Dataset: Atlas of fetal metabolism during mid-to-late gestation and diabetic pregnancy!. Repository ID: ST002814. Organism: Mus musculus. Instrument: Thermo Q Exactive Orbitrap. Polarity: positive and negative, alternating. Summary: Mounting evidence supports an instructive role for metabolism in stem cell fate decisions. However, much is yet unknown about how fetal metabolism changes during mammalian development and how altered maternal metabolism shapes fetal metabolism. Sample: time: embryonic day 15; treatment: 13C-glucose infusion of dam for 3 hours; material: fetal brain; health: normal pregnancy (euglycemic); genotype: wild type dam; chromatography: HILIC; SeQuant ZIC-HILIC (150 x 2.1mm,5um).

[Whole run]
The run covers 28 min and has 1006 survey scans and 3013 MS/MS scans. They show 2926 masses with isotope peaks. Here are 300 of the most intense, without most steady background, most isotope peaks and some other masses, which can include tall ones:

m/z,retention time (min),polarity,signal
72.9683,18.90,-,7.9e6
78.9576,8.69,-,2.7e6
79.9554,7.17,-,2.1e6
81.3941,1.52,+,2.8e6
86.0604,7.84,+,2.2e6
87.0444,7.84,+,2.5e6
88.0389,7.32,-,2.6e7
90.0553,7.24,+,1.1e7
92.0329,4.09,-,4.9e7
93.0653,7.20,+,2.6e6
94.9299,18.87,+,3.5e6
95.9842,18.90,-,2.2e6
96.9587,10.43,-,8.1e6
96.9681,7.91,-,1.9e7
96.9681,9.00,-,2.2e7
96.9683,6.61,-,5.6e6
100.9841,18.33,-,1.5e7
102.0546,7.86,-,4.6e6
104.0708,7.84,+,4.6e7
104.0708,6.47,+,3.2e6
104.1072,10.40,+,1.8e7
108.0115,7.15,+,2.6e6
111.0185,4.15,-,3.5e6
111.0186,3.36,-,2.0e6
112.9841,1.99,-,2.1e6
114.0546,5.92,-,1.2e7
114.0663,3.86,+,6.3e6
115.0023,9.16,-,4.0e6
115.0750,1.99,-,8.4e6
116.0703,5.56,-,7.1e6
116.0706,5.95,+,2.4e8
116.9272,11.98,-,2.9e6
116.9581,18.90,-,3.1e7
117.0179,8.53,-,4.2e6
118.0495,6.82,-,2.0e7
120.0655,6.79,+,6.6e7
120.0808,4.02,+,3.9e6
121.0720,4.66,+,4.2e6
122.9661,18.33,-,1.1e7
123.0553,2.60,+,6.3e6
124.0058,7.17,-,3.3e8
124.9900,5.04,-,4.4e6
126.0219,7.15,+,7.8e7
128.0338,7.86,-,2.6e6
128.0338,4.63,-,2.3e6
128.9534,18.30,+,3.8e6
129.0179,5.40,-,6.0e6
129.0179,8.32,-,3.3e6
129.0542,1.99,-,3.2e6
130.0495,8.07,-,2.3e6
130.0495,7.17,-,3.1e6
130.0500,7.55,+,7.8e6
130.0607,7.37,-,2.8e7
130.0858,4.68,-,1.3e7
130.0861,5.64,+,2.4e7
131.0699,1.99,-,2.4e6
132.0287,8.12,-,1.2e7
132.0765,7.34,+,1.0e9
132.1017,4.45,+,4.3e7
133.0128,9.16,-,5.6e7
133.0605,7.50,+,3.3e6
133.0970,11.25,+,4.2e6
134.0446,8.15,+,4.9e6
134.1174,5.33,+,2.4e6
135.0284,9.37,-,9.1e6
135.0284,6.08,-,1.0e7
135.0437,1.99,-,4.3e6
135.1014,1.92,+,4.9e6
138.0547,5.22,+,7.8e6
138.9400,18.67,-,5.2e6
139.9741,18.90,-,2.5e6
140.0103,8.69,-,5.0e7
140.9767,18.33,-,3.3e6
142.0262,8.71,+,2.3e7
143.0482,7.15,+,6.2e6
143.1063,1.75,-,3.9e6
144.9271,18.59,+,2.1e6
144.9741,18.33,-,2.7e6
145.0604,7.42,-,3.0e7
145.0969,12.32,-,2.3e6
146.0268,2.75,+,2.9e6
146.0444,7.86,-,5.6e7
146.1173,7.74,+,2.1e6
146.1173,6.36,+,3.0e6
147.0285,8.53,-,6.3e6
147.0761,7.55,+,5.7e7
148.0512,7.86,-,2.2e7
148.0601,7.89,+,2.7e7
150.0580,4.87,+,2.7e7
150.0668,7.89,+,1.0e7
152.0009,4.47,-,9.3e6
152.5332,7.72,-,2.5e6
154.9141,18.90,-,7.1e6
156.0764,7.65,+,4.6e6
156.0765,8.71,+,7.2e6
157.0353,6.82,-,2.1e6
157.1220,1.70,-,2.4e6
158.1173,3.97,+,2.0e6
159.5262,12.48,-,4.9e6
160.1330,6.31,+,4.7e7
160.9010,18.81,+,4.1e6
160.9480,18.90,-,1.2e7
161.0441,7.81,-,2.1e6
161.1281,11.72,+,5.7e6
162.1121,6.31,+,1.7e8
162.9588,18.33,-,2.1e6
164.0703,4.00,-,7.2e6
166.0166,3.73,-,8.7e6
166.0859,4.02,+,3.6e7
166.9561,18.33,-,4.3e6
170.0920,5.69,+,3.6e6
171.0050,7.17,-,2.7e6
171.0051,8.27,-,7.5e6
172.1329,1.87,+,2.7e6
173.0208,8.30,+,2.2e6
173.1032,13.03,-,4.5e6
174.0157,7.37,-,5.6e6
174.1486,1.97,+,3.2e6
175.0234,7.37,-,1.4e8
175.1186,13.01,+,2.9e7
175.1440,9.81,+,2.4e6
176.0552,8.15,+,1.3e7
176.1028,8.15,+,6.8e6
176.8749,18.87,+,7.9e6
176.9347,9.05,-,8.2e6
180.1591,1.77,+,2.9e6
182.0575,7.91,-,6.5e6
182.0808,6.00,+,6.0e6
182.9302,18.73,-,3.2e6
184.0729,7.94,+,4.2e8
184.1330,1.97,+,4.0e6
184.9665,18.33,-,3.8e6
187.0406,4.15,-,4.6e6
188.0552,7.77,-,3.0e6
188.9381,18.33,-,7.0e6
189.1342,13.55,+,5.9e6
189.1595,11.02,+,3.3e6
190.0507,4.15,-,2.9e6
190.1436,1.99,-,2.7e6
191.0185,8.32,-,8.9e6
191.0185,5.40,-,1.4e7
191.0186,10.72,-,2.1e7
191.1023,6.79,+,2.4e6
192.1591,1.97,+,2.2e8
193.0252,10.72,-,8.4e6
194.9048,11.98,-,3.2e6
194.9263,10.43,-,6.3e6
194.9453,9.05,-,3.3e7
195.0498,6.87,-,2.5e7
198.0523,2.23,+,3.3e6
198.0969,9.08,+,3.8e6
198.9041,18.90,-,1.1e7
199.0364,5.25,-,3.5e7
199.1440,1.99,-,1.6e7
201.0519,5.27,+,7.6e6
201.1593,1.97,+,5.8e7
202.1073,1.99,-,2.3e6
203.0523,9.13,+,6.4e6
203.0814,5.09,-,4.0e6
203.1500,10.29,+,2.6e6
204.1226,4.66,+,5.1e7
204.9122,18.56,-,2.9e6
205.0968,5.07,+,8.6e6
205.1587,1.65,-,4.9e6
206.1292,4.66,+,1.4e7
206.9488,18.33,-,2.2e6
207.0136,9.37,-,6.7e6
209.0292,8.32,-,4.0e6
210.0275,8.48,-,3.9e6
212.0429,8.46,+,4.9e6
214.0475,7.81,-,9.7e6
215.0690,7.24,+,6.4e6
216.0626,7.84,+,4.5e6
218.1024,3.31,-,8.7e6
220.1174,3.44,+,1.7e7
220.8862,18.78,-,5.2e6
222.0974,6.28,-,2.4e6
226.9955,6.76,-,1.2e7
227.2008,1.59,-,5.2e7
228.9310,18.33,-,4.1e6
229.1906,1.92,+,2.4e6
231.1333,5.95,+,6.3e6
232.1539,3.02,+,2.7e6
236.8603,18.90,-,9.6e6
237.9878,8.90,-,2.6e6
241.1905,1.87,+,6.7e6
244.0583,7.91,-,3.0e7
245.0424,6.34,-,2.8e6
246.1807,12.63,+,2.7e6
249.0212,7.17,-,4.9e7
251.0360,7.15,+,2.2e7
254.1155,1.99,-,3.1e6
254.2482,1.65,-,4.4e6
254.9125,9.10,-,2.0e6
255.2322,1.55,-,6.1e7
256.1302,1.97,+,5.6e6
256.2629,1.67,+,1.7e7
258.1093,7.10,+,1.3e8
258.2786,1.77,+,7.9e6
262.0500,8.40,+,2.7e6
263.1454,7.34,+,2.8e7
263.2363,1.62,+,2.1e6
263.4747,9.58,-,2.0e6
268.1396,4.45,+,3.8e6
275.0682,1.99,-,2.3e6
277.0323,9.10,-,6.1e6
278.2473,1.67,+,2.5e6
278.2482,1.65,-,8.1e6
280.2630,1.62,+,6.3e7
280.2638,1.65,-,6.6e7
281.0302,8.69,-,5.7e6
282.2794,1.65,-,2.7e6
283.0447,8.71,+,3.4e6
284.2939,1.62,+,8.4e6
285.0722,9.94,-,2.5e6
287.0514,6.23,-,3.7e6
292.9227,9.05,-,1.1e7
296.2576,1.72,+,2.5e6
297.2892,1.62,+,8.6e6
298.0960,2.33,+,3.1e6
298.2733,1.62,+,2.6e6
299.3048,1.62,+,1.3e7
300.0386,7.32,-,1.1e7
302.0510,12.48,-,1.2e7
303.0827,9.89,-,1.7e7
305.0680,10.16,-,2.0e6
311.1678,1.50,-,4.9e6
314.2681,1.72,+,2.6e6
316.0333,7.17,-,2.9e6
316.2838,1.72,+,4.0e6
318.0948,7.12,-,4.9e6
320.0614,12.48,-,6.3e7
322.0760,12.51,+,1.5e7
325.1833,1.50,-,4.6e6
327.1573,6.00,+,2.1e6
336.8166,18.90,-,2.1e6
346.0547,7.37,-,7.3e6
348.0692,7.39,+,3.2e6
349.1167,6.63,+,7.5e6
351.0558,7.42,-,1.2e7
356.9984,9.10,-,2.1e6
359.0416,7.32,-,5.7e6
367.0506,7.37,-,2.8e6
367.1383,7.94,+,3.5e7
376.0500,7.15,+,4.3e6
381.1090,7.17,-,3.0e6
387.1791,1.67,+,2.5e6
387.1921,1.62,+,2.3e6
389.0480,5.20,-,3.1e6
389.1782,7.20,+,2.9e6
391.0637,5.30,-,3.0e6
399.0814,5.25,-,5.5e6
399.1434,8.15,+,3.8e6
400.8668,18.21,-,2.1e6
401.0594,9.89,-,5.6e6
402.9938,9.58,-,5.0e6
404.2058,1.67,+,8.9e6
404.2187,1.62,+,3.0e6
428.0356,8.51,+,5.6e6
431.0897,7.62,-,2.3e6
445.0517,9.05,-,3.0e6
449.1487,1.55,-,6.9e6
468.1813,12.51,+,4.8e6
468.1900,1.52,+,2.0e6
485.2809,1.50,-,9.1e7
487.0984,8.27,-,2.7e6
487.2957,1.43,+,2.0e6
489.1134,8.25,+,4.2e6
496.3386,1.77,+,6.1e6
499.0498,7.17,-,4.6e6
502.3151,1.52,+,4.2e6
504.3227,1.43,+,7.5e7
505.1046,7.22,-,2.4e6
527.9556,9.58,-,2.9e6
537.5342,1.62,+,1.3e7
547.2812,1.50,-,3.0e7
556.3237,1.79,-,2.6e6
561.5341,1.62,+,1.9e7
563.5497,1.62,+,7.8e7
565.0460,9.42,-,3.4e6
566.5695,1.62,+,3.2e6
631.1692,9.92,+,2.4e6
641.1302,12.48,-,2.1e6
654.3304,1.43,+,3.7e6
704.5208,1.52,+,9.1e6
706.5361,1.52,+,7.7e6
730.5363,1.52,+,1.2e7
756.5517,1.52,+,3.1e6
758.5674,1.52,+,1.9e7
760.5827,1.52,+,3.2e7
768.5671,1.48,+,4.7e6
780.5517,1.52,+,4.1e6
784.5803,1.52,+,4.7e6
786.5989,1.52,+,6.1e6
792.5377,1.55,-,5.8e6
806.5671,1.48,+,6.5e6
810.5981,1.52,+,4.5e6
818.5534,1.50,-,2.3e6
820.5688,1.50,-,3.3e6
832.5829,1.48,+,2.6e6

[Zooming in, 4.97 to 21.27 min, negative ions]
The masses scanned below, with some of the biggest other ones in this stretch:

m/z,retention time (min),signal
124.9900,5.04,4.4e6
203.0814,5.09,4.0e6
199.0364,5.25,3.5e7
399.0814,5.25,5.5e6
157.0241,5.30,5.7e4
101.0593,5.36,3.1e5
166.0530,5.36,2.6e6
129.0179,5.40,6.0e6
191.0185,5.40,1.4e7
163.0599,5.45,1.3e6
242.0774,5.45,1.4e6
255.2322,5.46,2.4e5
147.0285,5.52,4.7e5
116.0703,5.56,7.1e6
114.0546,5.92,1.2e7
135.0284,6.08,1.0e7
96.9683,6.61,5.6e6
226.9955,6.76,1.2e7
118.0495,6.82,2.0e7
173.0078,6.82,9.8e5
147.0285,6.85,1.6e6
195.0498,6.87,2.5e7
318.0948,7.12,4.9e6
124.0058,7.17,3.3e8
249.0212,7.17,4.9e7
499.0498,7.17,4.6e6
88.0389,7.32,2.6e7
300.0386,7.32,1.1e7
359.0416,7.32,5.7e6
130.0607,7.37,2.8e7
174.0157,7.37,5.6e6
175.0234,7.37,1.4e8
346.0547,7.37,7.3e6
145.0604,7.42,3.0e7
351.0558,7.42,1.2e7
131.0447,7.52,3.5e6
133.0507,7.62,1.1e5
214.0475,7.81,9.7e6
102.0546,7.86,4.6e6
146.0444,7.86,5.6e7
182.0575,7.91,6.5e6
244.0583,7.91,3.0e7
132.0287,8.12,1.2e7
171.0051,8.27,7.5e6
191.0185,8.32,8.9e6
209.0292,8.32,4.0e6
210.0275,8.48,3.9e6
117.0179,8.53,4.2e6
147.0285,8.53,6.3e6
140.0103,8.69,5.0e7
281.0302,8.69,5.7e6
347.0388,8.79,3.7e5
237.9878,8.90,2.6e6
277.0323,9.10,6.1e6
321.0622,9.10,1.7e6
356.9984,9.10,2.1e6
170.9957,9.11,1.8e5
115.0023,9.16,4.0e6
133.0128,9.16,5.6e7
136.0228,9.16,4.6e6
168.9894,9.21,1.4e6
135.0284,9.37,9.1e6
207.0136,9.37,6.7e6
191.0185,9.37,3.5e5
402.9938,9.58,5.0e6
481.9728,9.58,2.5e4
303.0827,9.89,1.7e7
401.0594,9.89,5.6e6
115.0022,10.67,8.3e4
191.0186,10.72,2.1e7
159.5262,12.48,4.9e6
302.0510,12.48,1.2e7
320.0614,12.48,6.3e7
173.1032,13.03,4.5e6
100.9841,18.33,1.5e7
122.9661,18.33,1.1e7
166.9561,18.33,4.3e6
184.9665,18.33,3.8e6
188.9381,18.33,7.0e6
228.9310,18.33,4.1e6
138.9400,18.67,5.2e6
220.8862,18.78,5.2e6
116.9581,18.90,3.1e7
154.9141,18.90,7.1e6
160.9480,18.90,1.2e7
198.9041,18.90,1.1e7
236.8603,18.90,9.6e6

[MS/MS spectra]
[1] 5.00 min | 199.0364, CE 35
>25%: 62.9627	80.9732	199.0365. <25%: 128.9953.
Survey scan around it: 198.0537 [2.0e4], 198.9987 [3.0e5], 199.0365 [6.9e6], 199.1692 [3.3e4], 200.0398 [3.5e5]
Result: Ion formula probably C5H12O6P-.

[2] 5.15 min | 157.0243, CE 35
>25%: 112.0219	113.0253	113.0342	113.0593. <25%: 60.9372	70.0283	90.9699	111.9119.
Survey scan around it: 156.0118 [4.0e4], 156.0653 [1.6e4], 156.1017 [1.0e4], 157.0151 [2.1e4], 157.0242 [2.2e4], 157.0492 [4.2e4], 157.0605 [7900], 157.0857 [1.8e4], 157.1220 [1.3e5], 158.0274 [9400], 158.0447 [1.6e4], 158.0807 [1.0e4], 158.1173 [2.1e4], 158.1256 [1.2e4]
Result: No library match. No confident formula. Neutral losses: CO2 to 113.0342. The spectrum may be mixed.

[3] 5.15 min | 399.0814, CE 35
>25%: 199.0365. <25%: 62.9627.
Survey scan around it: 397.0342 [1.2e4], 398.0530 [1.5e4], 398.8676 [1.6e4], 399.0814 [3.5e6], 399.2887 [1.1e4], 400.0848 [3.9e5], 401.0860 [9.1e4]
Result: The ion at 199.0365 would be the monomer if this is a proton-bound dimer. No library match. Tentative formulas, best first: C11H19N4O10S-, score 0.24.

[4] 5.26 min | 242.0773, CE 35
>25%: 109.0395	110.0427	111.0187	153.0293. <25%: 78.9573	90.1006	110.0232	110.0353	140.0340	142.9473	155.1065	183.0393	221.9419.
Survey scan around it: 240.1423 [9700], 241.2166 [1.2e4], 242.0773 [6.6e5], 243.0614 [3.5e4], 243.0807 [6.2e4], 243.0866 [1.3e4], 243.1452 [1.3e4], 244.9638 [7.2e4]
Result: Ion formula C9H12N3O5-; adduct and structure open.

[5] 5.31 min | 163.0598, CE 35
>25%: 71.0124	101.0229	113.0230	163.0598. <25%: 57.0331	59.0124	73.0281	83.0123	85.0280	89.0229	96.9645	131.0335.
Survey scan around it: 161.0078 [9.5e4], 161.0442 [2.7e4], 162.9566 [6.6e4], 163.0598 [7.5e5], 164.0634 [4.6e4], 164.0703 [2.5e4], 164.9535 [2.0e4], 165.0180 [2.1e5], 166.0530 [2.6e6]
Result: Ion formula C6H11O5-; adduct and structure open.

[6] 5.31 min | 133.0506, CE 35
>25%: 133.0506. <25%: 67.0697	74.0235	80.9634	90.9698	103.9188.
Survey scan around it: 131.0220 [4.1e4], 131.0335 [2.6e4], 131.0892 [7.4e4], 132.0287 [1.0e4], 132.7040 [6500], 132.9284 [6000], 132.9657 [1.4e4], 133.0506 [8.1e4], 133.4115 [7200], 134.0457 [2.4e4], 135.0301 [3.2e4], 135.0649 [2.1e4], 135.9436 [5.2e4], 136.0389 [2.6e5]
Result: Ion formula C5H9O4-; adduct and structure open. This scan alone may not settle the call.

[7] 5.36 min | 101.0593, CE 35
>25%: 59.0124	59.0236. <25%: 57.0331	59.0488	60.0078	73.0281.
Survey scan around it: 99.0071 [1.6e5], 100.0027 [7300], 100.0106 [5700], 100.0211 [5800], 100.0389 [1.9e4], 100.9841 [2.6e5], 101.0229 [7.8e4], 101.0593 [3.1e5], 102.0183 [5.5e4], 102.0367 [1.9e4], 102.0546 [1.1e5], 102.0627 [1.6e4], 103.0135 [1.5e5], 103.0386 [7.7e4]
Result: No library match. No confident formula. The spectrum may be mixed.

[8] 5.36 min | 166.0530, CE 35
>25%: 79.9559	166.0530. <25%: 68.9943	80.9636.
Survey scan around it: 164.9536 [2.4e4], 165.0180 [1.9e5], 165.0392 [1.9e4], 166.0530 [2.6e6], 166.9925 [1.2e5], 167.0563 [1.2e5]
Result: Likely inorganic or metal-containing ion. This scan alone may not settle the call.

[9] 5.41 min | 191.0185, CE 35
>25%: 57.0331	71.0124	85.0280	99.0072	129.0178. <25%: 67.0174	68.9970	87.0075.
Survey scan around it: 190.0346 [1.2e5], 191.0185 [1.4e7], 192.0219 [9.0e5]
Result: Ion formula C6H7O7-; adduct and structure open. Much of the strong signal is not assigned to this ion.

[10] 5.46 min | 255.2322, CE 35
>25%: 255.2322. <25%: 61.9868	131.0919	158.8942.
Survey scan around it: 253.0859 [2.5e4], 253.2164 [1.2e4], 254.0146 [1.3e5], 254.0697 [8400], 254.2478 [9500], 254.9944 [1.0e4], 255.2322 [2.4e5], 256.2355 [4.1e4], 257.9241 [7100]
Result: Ion formula C16H31O2-; adduct and structure open.

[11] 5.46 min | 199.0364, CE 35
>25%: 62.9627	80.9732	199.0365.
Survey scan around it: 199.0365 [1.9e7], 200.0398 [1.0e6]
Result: Ion formula probably C5H12O6P-.

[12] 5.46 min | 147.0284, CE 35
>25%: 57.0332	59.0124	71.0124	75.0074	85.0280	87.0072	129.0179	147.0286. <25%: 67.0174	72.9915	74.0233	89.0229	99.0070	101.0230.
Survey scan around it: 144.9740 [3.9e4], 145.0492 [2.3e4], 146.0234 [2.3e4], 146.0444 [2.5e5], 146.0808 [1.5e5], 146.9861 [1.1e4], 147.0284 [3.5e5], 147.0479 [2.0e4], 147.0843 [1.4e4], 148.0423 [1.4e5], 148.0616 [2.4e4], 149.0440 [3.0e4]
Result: Ion formula C5H7O5-; adduct and structure open.

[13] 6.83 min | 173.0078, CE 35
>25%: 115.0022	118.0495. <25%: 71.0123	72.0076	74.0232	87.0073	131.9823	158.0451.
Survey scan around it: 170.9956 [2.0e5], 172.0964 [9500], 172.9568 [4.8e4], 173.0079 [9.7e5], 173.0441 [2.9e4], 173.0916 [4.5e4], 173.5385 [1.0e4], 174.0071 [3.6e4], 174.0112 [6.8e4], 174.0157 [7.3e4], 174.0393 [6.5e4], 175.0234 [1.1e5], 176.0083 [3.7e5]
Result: Ion formula C6H5O6-; adduct and structure open. This scan alone may not settle the call. Much of the strong signal is not assigned to this ion.

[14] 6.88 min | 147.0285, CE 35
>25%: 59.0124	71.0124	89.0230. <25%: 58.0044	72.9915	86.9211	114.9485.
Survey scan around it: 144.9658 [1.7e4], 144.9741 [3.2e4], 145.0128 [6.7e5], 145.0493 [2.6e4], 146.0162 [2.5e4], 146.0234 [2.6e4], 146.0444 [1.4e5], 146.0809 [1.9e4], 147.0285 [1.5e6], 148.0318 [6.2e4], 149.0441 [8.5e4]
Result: Ion formula probably C5H7O5-.

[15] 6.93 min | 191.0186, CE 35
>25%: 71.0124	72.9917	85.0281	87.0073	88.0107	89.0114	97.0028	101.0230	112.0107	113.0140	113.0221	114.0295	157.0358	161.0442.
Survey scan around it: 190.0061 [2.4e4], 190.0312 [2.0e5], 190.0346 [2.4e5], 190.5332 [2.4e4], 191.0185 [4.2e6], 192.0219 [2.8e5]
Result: Ion formula probably C6H7O7-. Much of the strong signal is not assigned to this ion.

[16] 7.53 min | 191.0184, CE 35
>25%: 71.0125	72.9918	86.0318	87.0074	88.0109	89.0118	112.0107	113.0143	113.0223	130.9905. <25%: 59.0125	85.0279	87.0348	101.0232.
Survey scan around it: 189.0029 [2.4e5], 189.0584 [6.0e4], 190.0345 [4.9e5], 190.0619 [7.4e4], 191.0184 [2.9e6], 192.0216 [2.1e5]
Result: Ion formula probably C6H7O7-. Much of the strong signal is not assigned to this ion.

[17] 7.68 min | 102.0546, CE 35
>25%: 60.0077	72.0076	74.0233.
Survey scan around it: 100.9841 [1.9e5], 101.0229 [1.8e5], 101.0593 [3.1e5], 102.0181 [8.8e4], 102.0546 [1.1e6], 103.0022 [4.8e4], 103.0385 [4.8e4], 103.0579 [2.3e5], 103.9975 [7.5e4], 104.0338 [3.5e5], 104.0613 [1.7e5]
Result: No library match. No confident formula. Neutral losses: C2H4 to 74.0233, C3H6 to 60.0077.

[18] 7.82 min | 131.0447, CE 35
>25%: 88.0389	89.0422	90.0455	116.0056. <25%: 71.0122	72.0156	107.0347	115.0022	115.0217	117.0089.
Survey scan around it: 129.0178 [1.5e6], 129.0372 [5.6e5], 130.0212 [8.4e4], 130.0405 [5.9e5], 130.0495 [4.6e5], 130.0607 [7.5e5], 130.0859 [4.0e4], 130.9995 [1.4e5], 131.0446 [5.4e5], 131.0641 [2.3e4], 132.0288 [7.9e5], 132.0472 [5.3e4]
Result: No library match. No confident formula. Neutral losses: HNCO to 88.0389.

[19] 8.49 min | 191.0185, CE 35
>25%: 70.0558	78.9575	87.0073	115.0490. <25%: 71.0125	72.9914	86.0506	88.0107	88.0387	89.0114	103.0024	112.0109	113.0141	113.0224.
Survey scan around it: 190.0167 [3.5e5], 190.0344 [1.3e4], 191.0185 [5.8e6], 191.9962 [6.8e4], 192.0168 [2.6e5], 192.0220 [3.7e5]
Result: Ion formula C6H7O7-; adduct and structure open. This scan alone may not settle the call. Much of the strong signal is not assigned to this ion.

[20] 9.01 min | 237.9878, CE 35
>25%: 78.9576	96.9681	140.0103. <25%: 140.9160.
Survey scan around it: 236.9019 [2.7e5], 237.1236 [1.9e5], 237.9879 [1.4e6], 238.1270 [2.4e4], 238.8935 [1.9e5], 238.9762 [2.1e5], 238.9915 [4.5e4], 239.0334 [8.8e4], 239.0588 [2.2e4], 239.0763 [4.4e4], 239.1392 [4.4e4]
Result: Likely inorganic or metal-containing ion.

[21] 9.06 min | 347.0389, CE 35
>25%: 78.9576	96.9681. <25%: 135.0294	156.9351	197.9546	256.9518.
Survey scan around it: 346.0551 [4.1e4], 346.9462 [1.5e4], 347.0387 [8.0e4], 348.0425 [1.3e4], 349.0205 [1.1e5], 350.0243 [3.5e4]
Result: Ion formula probably C10H12N4O8P-. This scan alone may not settle the call.

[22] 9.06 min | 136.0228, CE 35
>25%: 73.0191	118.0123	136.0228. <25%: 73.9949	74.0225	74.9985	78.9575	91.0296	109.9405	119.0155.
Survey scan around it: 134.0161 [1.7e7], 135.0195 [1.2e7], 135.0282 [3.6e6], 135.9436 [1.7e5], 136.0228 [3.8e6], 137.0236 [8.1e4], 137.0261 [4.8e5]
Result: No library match. No confident formula. Neutral losses: H2O to 118.0123.

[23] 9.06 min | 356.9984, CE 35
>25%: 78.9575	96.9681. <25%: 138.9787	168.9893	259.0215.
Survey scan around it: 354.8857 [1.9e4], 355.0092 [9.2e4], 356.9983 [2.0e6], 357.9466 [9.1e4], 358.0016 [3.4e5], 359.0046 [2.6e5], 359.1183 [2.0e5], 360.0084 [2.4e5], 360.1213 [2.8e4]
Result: Ion formula C6H15O13P2-; adduct and structure open. Another ion of the same compound would help confirm this. Much of the strong signal is not assigned to this ion.

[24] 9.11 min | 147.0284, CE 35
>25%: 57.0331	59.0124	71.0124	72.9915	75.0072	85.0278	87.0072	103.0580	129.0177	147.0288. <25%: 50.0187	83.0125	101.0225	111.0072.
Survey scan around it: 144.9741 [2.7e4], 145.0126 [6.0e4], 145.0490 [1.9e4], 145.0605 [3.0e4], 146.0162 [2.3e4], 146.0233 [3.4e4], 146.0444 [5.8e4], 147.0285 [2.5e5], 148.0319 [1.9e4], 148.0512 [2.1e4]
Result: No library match. No confident formula. Neutral losses: H2O to 129.0177, 2 H2O to 111.0072, CH2O2 to 101.0225, C2H4O2 to 87.0072.

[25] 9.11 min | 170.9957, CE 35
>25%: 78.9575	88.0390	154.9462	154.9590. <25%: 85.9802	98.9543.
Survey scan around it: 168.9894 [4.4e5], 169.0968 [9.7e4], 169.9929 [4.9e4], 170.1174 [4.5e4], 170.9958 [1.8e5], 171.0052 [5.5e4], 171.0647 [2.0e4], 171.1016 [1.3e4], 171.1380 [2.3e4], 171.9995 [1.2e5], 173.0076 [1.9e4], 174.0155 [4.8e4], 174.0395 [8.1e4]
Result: Likely inorganic or metal-containing ion.

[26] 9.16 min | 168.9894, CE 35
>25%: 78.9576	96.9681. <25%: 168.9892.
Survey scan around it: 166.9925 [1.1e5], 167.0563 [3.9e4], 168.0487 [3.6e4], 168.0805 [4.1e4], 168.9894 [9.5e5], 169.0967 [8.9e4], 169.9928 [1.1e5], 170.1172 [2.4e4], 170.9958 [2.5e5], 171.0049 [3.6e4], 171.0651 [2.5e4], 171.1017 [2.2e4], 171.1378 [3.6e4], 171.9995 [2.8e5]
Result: Ion formula C3H6O6P-; adduct and structure open.

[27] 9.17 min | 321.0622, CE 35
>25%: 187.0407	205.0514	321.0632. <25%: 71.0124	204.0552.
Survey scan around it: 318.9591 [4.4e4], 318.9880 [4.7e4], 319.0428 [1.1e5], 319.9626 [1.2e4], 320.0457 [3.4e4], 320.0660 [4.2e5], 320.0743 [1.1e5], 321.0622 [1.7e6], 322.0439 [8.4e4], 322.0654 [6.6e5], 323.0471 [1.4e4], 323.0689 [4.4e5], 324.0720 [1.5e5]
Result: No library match. Tentative formulas, best first: C16H9N4O4-, score 0.55. Top candidate: [M-H]- of C16H10N4O4.

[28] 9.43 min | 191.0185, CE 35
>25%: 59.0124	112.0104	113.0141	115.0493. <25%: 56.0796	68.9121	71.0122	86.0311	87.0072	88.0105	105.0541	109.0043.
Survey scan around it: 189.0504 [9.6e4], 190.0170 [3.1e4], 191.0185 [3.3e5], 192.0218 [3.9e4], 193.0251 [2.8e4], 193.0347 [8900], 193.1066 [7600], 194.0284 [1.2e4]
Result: Ion formula C6H7O7-; adduct and structure open. This scan alone may not settle the call. Much of the strong signal is not assigned to this ion.

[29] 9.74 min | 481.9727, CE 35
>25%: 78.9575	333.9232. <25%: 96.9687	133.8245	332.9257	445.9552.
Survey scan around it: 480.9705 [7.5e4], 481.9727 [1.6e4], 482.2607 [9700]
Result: Likely inorganic or metal-containing ion.

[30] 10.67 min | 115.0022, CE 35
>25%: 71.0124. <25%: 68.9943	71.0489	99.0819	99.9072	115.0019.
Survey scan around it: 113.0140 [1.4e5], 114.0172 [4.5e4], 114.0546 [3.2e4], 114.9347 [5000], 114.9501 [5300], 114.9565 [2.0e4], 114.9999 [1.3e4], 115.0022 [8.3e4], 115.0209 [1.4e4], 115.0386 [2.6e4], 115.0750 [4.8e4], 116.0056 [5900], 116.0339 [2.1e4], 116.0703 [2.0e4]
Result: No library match. No confident formula. Neutral losses: CO2 to 71.0124. The spectrum may be mixed.

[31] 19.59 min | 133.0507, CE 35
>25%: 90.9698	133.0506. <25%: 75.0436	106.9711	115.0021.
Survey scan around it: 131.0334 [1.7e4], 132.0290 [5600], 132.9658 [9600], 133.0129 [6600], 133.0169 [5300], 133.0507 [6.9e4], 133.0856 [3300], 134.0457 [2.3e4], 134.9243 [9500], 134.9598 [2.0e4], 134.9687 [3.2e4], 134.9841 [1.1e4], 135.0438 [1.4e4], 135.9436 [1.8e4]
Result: Ion formula probably C5H9O4-.

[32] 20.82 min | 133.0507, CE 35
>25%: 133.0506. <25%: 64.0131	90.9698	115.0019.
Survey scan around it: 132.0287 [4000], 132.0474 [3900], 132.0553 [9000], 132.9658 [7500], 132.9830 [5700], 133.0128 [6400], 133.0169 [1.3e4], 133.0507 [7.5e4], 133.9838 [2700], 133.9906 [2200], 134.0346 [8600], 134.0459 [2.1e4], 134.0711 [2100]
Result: Ion formula C5H9O4-; adduct and structure open. This scan alone may not settle the call.

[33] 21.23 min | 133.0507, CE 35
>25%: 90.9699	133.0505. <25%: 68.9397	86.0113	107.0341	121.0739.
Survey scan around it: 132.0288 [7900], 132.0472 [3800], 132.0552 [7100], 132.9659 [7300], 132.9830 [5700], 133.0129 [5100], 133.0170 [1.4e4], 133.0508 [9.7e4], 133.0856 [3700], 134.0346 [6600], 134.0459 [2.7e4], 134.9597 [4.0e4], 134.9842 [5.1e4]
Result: Ion formula probably C5H9O4-.

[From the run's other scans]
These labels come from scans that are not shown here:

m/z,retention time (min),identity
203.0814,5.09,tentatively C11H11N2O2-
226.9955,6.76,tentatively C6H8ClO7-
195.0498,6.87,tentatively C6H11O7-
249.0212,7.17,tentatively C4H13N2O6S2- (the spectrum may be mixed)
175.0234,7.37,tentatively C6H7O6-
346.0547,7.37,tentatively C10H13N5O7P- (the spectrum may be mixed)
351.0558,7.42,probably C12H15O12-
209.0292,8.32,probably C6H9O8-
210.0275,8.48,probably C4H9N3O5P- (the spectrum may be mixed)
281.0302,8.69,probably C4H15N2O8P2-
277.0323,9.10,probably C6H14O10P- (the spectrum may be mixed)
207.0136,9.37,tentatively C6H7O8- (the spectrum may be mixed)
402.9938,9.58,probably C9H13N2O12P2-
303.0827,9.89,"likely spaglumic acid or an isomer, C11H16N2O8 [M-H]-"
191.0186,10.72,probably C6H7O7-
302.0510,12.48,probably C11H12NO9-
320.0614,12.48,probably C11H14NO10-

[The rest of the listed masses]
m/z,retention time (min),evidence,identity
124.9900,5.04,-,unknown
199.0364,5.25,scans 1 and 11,tentatively C5H12O6P-
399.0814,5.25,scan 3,unknown
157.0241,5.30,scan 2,unknown
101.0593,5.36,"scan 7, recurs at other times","unknown (perhaps background, or a peak's tail)"
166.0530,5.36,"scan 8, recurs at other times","probably an inorganic or metal-containing ion (perhaps background, or a peak's tail)"
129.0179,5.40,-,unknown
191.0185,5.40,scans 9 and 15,probably C6H7O7- (the spectrum may be mixed)
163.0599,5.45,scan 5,probably C6H11O5-
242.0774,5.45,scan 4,probably C9H12N3O5-
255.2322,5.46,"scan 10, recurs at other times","probably C16H31O2- (perhaps background, or a peak's tail)"
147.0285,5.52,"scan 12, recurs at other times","probably C5H7O5- (perhaps background, or a peak's tail)"
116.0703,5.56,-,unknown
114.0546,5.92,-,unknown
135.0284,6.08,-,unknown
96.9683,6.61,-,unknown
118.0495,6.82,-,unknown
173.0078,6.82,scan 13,probably C6H5O6- (the spectrum may be mixed)
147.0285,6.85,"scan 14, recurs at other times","tentatively C5H7O5- (perhaps background, or a peak's tail)"
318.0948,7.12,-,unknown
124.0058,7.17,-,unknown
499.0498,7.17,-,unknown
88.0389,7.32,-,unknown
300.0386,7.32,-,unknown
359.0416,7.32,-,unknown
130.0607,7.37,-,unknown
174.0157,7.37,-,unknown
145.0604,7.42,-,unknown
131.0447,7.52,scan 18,unknown
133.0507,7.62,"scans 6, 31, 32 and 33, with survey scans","probably an isotope peak of 131.0447, and not the ion that its scan alone suggests"
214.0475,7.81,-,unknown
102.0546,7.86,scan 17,unknown
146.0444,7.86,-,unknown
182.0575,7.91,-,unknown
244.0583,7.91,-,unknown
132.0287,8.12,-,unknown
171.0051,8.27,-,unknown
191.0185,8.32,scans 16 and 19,tentatively C6H7O7- (the spectrum may be mixed)
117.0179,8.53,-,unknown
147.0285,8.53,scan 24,unknown
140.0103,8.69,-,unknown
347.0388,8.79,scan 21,tentatively C10H12N4O8P-
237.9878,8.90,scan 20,probably an inorganic or metal-containing ion
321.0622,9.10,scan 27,unknown
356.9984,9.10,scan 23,probably C6H15O13P2- (the spectrum may be mixed)
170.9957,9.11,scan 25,probably an inorganic or metal-containing ion
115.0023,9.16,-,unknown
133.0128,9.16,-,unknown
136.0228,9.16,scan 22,unknown
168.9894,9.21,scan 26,probably C3H6O6P-
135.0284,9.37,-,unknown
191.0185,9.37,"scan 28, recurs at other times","probably C6H7O7- (the spectrum may be mixed) (perhaps background, or a peak's tail)"
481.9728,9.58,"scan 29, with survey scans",probably an isotope peak of 480.9703
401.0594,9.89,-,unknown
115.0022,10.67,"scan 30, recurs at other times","unknown (perhaps background, or a peak's tail)"
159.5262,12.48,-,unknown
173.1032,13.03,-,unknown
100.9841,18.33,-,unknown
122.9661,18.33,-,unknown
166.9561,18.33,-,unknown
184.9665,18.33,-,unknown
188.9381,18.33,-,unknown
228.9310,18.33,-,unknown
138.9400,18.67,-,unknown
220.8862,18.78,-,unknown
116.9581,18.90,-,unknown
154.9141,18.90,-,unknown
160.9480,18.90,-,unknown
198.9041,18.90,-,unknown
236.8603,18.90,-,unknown